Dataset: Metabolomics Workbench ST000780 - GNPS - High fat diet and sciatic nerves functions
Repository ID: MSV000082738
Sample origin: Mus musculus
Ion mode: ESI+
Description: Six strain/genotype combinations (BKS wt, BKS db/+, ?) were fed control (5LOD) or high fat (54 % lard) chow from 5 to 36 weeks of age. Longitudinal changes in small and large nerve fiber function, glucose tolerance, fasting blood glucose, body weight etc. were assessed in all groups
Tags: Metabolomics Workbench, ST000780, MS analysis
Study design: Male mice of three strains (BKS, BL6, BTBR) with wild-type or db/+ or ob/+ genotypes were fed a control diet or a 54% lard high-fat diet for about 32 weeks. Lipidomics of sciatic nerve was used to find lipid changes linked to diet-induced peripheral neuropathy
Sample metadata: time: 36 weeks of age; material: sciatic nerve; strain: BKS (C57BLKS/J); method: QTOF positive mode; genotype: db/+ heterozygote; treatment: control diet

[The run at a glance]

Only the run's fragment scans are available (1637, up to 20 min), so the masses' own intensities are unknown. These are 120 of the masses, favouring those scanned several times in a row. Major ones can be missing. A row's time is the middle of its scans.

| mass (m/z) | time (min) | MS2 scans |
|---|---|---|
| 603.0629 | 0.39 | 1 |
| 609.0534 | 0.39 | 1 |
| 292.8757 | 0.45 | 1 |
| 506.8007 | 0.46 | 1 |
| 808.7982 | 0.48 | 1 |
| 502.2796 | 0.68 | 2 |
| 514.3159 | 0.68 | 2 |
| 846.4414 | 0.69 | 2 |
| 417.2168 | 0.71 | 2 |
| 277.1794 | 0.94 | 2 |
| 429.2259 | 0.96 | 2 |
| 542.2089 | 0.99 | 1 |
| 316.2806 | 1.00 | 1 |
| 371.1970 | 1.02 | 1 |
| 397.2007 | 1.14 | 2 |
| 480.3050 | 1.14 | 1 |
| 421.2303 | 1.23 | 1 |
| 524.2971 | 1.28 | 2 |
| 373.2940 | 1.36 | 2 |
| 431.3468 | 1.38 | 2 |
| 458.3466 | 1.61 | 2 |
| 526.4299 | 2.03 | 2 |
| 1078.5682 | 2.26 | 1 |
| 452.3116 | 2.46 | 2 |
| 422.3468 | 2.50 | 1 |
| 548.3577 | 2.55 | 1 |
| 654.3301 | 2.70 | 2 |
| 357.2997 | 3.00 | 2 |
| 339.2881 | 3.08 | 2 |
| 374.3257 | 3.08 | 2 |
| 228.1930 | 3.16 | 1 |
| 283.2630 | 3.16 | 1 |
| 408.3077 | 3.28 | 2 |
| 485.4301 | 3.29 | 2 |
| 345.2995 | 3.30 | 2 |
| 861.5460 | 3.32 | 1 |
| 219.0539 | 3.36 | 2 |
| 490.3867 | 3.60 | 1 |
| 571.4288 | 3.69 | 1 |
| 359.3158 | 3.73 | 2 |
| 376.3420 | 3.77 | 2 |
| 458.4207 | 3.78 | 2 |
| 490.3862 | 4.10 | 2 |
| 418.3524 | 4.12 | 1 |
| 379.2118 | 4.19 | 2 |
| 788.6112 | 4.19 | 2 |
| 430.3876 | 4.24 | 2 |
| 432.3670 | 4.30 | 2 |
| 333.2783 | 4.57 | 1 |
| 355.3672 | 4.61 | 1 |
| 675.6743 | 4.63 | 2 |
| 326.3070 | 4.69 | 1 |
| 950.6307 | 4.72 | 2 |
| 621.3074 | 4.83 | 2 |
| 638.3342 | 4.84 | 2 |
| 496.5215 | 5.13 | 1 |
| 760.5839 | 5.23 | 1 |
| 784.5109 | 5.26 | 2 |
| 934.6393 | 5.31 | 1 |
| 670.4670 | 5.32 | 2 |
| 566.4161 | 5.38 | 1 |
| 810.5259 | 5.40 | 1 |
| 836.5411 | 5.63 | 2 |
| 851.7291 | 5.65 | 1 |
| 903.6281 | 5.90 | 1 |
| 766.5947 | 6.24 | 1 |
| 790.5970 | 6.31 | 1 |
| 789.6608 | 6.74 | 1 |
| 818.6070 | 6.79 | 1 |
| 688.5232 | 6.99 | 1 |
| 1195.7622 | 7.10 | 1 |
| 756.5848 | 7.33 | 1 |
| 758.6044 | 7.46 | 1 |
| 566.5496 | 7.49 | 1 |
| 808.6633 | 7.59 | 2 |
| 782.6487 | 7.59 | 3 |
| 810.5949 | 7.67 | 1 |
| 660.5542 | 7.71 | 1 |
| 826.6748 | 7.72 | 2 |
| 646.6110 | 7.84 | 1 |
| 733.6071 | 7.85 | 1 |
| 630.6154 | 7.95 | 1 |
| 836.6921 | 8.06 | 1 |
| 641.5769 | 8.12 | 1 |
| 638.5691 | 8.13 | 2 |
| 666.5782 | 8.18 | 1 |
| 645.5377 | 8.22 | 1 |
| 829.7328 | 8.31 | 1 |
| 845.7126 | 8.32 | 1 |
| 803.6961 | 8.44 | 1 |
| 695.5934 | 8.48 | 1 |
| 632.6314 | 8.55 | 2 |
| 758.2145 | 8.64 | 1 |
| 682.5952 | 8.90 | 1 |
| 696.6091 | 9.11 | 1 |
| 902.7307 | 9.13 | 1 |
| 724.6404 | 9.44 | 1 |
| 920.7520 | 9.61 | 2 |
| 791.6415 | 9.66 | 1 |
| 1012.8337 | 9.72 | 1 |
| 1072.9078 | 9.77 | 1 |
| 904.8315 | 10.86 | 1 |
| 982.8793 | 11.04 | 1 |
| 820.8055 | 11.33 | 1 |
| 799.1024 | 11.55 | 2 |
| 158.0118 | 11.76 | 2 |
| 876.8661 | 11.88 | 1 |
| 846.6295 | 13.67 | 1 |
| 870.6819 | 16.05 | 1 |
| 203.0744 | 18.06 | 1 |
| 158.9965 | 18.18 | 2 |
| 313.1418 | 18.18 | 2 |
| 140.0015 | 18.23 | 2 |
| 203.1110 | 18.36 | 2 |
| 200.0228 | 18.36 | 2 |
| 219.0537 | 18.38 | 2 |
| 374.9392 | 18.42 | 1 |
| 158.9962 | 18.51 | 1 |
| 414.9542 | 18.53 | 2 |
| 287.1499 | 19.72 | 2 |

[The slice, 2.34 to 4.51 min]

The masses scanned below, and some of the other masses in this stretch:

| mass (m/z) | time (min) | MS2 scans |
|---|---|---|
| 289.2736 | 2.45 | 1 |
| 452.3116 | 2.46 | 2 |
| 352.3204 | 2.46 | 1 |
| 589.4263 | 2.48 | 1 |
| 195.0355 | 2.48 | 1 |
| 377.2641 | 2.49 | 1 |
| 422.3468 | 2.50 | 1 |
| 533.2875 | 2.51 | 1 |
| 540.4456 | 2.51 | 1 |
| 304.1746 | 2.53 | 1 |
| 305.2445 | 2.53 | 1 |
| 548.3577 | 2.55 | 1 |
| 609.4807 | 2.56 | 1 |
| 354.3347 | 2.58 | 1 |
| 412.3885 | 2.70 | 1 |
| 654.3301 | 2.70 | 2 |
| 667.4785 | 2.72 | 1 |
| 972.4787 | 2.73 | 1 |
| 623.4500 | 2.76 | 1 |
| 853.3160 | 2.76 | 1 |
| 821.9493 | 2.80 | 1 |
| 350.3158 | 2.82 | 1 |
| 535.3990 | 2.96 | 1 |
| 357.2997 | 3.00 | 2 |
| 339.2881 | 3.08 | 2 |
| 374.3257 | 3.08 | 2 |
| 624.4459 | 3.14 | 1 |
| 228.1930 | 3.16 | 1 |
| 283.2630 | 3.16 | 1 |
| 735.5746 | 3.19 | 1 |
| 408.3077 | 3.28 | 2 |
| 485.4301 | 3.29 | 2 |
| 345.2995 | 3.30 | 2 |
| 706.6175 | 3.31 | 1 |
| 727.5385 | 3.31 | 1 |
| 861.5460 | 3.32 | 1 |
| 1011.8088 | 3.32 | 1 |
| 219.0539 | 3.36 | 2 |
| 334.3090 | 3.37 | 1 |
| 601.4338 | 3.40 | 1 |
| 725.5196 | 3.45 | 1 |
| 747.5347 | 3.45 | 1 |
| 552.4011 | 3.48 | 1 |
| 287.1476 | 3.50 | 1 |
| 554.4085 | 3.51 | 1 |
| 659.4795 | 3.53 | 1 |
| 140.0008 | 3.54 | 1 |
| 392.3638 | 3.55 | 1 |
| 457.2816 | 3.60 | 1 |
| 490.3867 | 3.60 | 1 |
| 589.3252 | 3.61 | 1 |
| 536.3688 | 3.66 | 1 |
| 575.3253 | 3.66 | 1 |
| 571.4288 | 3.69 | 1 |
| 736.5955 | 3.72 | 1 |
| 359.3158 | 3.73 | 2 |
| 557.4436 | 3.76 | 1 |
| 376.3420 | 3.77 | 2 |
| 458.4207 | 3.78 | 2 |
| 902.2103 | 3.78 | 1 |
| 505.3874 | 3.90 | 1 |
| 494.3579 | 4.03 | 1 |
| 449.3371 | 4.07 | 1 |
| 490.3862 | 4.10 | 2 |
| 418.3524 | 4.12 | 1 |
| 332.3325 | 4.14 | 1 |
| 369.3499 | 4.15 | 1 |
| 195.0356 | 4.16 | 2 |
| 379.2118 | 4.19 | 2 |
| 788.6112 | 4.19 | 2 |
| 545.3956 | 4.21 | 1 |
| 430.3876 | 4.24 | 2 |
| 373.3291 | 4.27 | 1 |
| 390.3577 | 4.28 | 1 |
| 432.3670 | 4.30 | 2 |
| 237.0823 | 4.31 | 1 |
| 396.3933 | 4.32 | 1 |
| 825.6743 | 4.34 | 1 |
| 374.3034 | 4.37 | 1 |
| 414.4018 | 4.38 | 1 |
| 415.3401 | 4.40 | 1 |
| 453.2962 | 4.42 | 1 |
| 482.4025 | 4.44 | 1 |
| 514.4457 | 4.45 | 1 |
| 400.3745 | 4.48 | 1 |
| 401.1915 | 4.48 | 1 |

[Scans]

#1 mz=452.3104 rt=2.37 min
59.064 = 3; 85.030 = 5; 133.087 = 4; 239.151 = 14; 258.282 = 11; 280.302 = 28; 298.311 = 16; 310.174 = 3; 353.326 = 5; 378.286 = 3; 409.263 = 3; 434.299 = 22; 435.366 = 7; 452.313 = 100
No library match. Tentative formulas, best first: C24H42N3O5+ 0.63. The first would be C24H41N3O5 as [M+H]+. If C24H42N3O5+: fragments: 434.299 C24H40N3O4+, 280.302 C19H38N+.

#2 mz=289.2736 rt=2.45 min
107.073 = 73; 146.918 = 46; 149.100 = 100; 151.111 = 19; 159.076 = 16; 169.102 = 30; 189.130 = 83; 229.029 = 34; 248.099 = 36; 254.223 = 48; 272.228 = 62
Tentative composition C17H37O3+. A better scan would help confirm this.

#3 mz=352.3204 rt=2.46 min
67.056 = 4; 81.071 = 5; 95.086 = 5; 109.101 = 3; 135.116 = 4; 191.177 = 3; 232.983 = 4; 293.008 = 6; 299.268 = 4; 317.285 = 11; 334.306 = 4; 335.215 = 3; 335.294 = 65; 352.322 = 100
The ion is C22H42NO2+.
Fragment ions:
  81.071: C6H9+
  95.086: C7H11+
  109.101: C8H13+
  135.116: C10H15+
  317.285: C22H37O+ (loss of H2O + NH3)
  335.294: C22H39O2+ (loss of NH3)
  352.322: C22H42NO2+ precursor

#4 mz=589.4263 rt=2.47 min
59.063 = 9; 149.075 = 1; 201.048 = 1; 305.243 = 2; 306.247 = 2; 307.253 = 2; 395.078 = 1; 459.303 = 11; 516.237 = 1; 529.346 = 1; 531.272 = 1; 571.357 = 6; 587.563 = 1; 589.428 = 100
The ion is C30H62NaO9+. This ion alone may not settle the call.

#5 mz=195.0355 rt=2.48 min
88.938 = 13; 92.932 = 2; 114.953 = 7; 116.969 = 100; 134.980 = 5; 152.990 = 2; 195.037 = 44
Likely inorganic or metal-containing ion.

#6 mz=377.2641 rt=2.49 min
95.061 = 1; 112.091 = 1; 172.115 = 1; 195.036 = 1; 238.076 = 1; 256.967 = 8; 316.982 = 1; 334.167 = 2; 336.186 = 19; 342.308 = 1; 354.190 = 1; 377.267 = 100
Tentative composition C21H38NaO4+. This ion alone may not settle the call.

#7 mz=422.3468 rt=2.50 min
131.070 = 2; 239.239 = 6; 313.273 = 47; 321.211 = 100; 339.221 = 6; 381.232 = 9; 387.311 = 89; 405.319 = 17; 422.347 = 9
The ion is C22H48NO6+. Class: Glycerolipids.
Fragment ions:
  313.273: C19H37O3+
  387.311: C22H43O5+ (loss of H2O + NH3)
  405.319: C22H45O6+ (loss of NH3)
  422.347: C22H48NO6+ precursor

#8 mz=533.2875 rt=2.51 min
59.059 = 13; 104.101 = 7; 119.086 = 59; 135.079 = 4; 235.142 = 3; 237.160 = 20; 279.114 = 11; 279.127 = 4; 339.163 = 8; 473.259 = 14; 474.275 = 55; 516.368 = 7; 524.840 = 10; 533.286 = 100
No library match. No confident formula. Low-mass fragments fit 119.086 C9H11+, 59.059 C2H7N2+.

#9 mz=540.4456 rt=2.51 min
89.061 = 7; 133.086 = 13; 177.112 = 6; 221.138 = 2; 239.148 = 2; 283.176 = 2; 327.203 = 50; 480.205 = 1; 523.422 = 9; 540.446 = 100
C28H62NO8+; most likely C28H58O8 as [M+NH4]+. No structure assigned.
Structure candidates for C28H58O8 [M+NH4]+, most likely first:
  CCCCCCCCCCCCCCOCCOCCOCCOCCOCCOCCOCCO: 0.26
  CCCCCCCCCCCCC(C)OCCOCCOCCOCCOCCOCCOCCO (in silico): 0.06
  other: 0.68
Fragment ions:
  283.176: C12H27O7+
  327.203: C14H31O8+
  523.422: C28H59O8+ (loss of NH3)
  540.446: C28H62NO8+ precursor

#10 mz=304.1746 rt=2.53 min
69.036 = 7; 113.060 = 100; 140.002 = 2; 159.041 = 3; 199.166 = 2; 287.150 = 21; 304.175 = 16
Tentatively C=C(C)C(=O)OCCOCCOCCOC(=O)C(=C)C or a related isomer (C14H22O6, [M+NH4]+). Class: Carboxylic acids and derivatives.
Structure candidates for C14H22O6 [M+NH4]+, most likely first:
  C=C(C)C(=O)OCCOCCOCCOC(=O)C(=C)C: 0.47
  other: 0.53
Fragment ions:
  113.060: C6H9O2+ (loss of C8H17NO4)
  287.150: C14H23O6+ (loss of NH3)
  304.175: C14H26NO6+ precursor

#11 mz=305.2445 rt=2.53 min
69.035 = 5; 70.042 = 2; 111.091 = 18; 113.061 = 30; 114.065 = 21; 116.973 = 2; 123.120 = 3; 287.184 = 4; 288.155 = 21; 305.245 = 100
Tentative composition C18H34NaO2+. This ion alone may not settle the call.

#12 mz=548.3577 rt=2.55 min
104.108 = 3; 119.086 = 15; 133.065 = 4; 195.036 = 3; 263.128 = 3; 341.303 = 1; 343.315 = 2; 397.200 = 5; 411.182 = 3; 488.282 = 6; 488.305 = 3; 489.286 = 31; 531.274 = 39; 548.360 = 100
Tentative composition C26H54NNaO7P+. What was isolated is the M+2 isotope of that ion.

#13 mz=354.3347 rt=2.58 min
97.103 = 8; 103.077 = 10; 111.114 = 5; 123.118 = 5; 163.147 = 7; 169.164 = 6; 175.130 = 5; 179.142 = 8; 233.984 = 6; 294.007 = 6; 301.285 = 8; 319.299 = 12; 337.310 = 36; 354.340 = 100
The ion is C22H44NO2+.
Fragment ions:
  103.077: C5H11O2+
  163.147: C12H19+
  179.142: C12H19O+
  319.299: C22H39O+ (loss of H2O + NH3)
  337.310: C22H41O2+ (loss of NH3)
  354.340: C22H44NO2+ precursor

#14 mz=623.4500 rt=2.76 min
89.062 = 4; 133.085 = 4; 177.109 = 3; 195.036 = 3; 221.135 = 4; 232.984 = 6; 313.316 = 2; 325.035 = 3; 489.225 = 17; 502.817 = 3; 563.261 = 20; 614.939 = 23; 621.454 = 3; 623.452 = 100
Tentative composition C36H63O8+.

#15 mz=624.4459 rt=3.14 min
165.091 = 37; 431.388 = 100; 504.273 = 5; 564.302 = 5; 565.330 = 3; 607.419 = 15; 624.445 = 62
C35H62NO8+; most likely C35H58O8 as [M+NH4]+. No structure assigned.
Structure candidates for C35H58O8 [M+NH4]+, most likely first:
  Cc1c(C)c2c(c(C)c1OC1OC(C(=O)O)C(O)C(O)C1O)CCC(C)(CCCC(C)CCCC(C)CCCC(C)C)O2 (in silico): 0.23
  other: 0.77
Fragment ions:
  165.091: C10H13O2+
  431.388: C29H51O2+ (loss of C6H11NO6)
  607.419: C35H59O8+ (loss of NH3)
  624.445: C35H62NO8+ precursor

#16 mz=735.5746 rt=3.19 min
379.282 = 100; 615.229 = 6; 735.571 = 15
The ion is C42H80NaO8+.

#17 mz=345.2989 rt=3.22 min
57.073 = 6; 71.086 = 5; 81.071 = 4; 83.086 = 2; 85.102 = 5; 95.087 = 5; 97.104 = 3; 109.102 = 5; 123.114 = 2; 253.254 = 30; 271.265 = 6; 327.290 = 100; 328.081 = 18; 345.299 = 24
A weak lead: MG 17:0, C20H40O4, [M+H]+.
Fragment ions:
  71.086: C5H11+
  85.102: C6H13+
  109.102: C8H13+
  253.254: C17H33O+ (loss of C3H8O3)
  271.265: C17H35O2+ (loss of C3H6O2)
  327.290: C20H39O3+ (loss of H2O)
  345.299: C20H41O4+ precursor

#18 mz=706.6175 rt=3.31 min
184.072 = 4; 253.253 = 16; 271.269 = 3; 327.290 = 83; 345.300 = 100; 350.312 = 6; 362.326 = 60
Elutes with scan 17, and together they fit one molecule, C20H40O4, as [M+H]+ there and [2M+NH4]+ here. A weak lead: MG 17:0, C20H40O4, [2M+NH4]+. This ion alone may not settle the call.
Fragment ions:
  253.253: C17H33O+
  327.290: C20H39O3+
  345.300: C20H41O4+
  362.326: C20H44NO4+

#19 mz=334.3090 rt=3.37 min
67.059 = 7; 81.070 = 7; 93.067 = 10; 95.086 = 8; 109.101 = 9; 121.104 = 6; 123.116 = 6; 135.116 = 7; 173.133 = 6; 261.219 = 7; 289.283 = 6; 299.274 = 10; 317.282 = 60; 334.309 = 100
The ion is C22H40NO+.
Fragment ions:
  81.070: C6H9+
  95.086: C7H11+
  109.101: C8H13+
  123.116: C9H15+
  135.116: C10H15+ (loss of C12H25NO)
  173.133: C13H17+
  299.274: C22H35+ (loss of H2O + NH3)
  317.282: C22H37O+ (loss of NH3)
  334.309: C22H40NO+ precursor

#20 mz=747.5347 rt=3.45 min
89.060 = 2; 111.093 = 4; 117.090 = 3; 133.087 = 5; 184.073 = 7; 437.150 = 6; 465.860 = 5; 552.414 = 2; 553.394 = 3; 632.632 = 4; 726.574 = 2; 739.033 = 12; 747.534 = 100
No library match. No confident formula. Low-mass fragments fit 133.087 C6H13O3+, 89.060 C4H9O2+.

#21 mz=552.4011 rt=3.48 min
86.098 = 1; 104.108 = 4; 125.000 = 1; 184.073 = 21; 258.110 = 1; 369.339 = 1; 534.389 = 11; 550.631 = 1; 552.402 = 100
Fragments are those of a lysophosphatidylcholine. Mass fits LPC 20:0, C28H58NO7P, as [M+H]+.
Fragment ions:
  104.108: C5H14NO+
  125.000: C2H6O4P+
  184.073: C5H15NO4P+
  369.339: C23H45O3+ (loss of C5H14NO4P)
  534.389: C28H57NO6P+ (loss of H2O)
  552.402: C28H59NO7P+ precursor

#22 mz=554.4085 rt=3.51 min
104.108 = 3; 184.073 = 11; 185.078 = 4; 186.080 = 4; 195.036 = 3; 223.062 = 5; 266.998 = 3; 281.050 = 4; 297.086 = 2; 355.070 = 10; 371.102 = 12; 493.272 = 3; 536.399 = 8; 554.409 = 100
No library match. No confident formula. Precursor loses H2O to 536.399. Low-mass fragments fit 104.108 C5H14NO+.

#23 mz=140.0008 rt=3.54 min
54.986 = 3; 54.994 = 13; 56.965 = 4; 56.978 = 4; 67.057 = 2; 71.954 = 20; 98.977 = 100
Likely inorganic or metal-containing ion.

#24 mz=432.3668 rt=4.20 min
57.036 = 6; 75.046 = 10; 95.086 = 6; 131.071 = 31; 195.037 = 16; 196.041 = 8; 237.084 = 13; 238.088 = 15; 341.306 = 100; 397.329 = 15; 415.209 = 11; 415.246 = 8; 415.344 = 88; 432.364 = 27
Tentative composition C24H50NO5+.
Fragment ions:
  95.086: C7H11+
  131.071: C6H11O3+
  341.306: C21H41O3+ (loss of C3H9NO2)
  415.344: C24H47O5+ (loss of NH3)
  432.364: C24H50NO5+ precursor

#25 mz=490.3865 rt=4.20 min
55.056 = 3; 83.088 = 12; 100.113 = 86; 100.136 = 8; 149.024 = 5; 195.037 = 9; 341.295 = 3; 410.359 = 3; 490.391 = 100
C30H52NO4+; most likely C30H51NO4 as [M+H]+. No structure assigned. Class: Steroids and steroid derivatives.
Fragment ions:
  100.113: C6H14N+
  149.024: C8H5O3+
  490.391: C30H52NO4+ precursor

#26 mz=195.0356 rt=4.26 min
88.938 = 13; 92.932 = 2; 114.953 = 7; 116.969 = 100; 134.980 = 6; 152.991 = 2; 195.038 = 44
Likely inorganic or metal-containing ion.

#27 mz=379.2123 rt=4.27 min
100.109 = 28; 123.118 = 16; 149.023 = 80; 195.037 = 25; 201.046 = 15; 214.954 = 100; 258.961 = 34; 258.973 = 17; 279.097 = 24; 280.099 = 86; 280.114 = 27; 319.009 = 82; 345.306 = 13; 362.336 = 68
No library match. No confident formula. Low-mass fragments fit 123.118 C9H15+.

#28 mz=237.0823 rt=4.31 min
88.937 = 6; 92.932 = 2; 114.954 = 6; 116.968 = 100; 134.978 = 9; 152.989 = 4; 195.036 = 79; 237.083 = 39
Likely inorganic or metal-containing ion.

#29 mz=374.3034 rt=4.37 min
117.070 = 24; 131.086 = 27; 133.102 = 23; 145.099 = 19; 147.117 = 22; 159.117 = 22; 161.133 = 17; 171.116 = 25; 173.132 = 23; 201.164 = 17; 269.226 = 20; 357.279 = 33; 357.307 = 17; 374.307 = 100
Tentative composition C24H40NO2+.
Fragment ions:
  117.070: C9H9+
  131.086: C10H11+
  133.102: C10H13+
  147.117: C11H15+
  159.117: C12H15+
  161.133: C12H17+
  171.116: C13H15+
  173.132: C13H17+
  201.164: C15H21+ (loss of C9H19NO2)
  269.226: C20H29+ (loss of C4H11NO2)
  357.279: C24H37O2+ (loss of NH3)
  374.307: C24H40NO2+ precursor

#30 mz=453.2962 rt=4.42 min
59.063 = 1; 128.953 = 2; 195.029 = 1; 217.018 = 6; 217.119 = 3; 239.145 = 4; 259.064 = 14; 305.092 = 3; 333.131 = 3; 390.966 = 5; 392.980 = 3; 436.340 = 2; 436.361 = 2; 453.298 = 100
The ion is C24H46KO5+. This ion alone may not settle the call.

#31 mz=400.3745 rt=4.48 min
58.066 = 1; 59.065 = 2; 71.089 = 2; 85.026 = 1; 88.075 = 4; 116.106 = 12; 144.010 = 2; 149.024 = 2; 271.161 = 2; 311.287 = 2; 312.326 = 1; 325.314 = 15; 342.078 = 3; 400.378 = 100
Tentative composition C24H50NO3+. A better scan would help confirm this.

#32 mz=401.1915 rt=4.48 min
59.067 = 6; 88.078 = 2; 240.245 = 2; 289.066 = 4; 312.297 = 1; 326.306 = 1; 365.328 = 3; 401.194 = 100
C21H30NaO6+; most likely C21H30O6 as [M+Na]+. No structure assigned.

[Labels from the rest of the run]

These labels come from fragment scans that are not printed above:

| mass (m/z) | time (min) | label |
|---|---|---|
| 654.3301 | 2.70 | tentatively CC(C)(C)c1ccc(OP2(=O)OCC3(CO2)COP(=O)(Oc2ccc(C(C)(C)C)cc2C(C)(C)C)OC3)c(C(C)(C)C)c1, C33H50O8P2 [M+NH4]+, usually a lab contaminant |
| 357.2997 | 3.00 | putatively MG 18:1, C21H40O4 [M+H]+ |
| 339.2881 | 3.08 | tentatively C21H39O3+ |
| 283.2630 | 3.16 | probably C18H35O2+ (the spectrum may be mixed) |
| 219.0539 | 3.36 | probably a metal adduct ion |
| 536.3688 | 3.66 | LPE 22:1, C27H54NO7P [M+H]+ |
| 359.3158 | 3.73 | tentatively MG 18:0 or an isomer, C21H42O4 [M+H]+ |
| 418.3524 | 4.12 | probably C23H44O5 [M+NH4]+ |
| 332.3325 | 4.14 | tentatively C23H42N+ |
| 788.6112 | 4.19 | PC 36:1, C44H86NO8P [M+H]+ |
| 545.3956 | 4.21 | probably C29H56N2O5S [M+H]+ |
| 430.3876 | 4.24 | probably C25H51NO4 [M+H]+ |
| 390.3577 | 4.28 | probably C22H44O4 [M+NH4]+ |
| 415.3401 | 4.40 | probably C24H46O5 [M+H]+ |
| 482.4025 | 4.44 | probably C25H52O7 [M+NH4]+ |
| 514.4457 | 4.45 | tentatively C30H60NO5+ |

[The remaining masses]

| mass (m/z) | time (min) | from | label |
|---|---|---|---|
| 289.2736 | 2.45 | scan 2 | tentatively C17H37O3+ |
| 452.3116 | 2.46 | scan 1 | unknown |
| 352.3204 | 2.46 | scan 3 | C22H42NO2+ |
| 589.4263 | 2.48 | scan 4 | probably C30H62NaO9+ |
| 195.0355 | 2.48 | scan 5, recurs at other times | probably an inorganic or metal-containing ion (perhaps background, or a peak's tail) |
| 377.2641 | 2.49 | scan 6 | tentatively C21H38NaO4+ |
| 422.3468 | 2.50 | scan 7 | C22H48NO6+ |
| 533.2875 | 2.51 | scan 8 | unknown |
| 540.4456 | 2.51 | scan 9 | probably C28H58O8 [M+NH4]+ |
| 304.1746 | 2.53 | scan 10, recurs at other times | tentatively C=C(C)C(=O)OCCOCCOCCOC(=O)C(=C)C or an isomer, C14H22O6 [M+NH4]+, usually a lab contaminant (perhaps background, or a peak's tail) |
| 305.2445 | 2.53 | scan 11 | tentatively C18H34NaO2+ |
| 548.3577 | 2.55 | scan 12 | perhaps an isotope peak of C26H54NNaO7P+ |
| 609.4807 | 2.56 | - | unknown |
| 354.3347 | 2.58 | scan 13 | C22H44NO2+ |
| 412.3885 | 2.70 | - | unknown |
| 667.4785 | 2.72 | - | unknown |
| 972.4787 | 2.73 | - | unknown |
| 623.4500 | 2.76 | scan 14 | tentatively C36H63O8+ |
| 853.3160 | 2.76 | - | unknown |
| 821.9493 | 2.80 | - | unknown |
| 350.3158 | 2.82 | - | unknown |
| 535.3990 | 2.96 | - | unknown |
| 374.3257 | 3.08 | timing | probably [M+NH4]+ of the molecule that gives 357.2997 (putatively MG 18:1) |
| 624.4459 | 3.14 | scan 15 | probably C35H58O8 [M+NH4]+ |
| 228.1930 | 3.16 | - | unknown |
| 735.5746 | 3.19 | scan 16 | C42H80NaO8+ |
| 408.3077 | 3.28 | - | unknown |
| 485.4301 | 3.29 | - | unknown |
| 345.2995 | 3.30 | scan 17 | tentatively MG 17:0, C20H40O4 [M+H]+ |
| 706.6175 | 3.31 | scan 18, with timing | probably [2M+NH4]+ of the molecule that gives 345.2995 (tentatively MG 17:0) |
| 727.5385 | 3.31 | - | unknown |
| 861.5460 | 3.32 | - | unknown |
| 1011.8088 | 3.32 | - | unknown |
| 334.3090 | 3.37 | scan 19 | C22H40NO+ |
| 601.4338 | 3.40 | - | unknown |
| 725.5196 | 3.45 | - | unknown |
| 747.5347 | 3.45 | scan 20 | unknown |
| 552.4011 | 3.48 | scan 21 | LPC 20:0, C28H58NO7P [M+H]+ |
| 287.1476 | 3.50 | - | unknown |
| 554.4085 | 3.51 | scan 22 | unknown |
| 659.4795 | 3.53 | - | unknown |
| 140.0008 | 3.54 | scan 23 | probably an inorganic or metal-containing ion |
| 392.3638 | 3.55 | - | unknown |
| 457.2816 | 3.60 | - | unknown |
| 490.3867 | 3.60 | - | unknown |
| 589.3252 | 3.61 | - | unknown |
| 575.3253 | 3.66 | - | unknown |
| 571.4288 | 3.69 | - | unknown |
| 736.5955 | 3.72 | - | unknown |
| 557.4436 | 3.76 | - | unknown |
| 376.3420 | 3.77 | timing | probably [M+NH4]+ of the molecule that gives 359.3158 (tentatively MG 18:0 or an isomer) |
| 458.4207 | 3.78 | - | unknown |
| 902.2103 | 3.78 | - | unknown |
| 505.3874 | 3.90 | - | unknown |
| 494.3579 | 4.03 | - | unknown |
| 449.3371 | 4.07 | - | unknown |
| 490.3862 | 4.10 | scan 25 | probably C30H51NO4 [M+H]+ |
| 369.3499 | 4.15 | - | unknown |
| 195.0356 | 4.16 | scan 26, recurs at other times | probably an inorganic or metal-containing ion (perhaps background, or a peak's tail) |
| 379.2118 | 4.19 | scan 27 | unknown |
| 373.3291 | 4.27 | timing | probably [M+H]+ of the molecule that gives 390.3577 (C22H44O4) |
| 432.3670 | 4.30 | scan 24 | tentatively C24H50NO5+ |
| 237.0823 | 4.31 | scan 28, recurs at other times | probably an inorganic or metal-containing ion (perhaps background, or a peak's tail) |
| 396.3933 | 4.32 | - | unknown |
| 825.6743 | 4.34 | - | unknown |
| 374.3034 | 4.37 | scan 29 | tentatively C24H40NO2+ |
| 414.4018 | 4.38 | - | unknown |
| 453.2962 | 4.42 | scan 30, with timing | probably [M+K]+ of the molecule that gives 415.3401 (C24H46O5) |
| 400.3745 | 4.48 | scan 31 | tentatively C24H50NO3+ |
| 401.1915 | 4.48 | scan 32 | probably C21H30O6 [M+Na]+ |

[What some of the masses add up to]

- At 3.00 min, 2 masses probably come from one molecule, putatively MG 18:1 (C21H40O4): 357.2997 [M+H]+ and 374.3257 [M+NH4]+.
- At 3.30 min, 2 masses probably come from one molecule, tentatively MG 17:0 (C20H40O4): 345.2995 [M+H]+ and 706.6175 [2M+NH4]+.
- At 3.73 min, 2 masses probably come from one molecule, tentatively MG 18:0 or an isomer (C21H42O4): 359.3158 [M+H]+ and 376.3420 [M+NH4]+.
- At 4.28 min, 2 masses probably come from one molecule, C22H44O4: 390.3577 [M+NH4]+ and 373.3291 [M+H]+.
- At 4.40 min, 2 masses probably come from one molecule, C24H46O5: 415.3401 [M+H]+ and 453.2962 [M+K]+.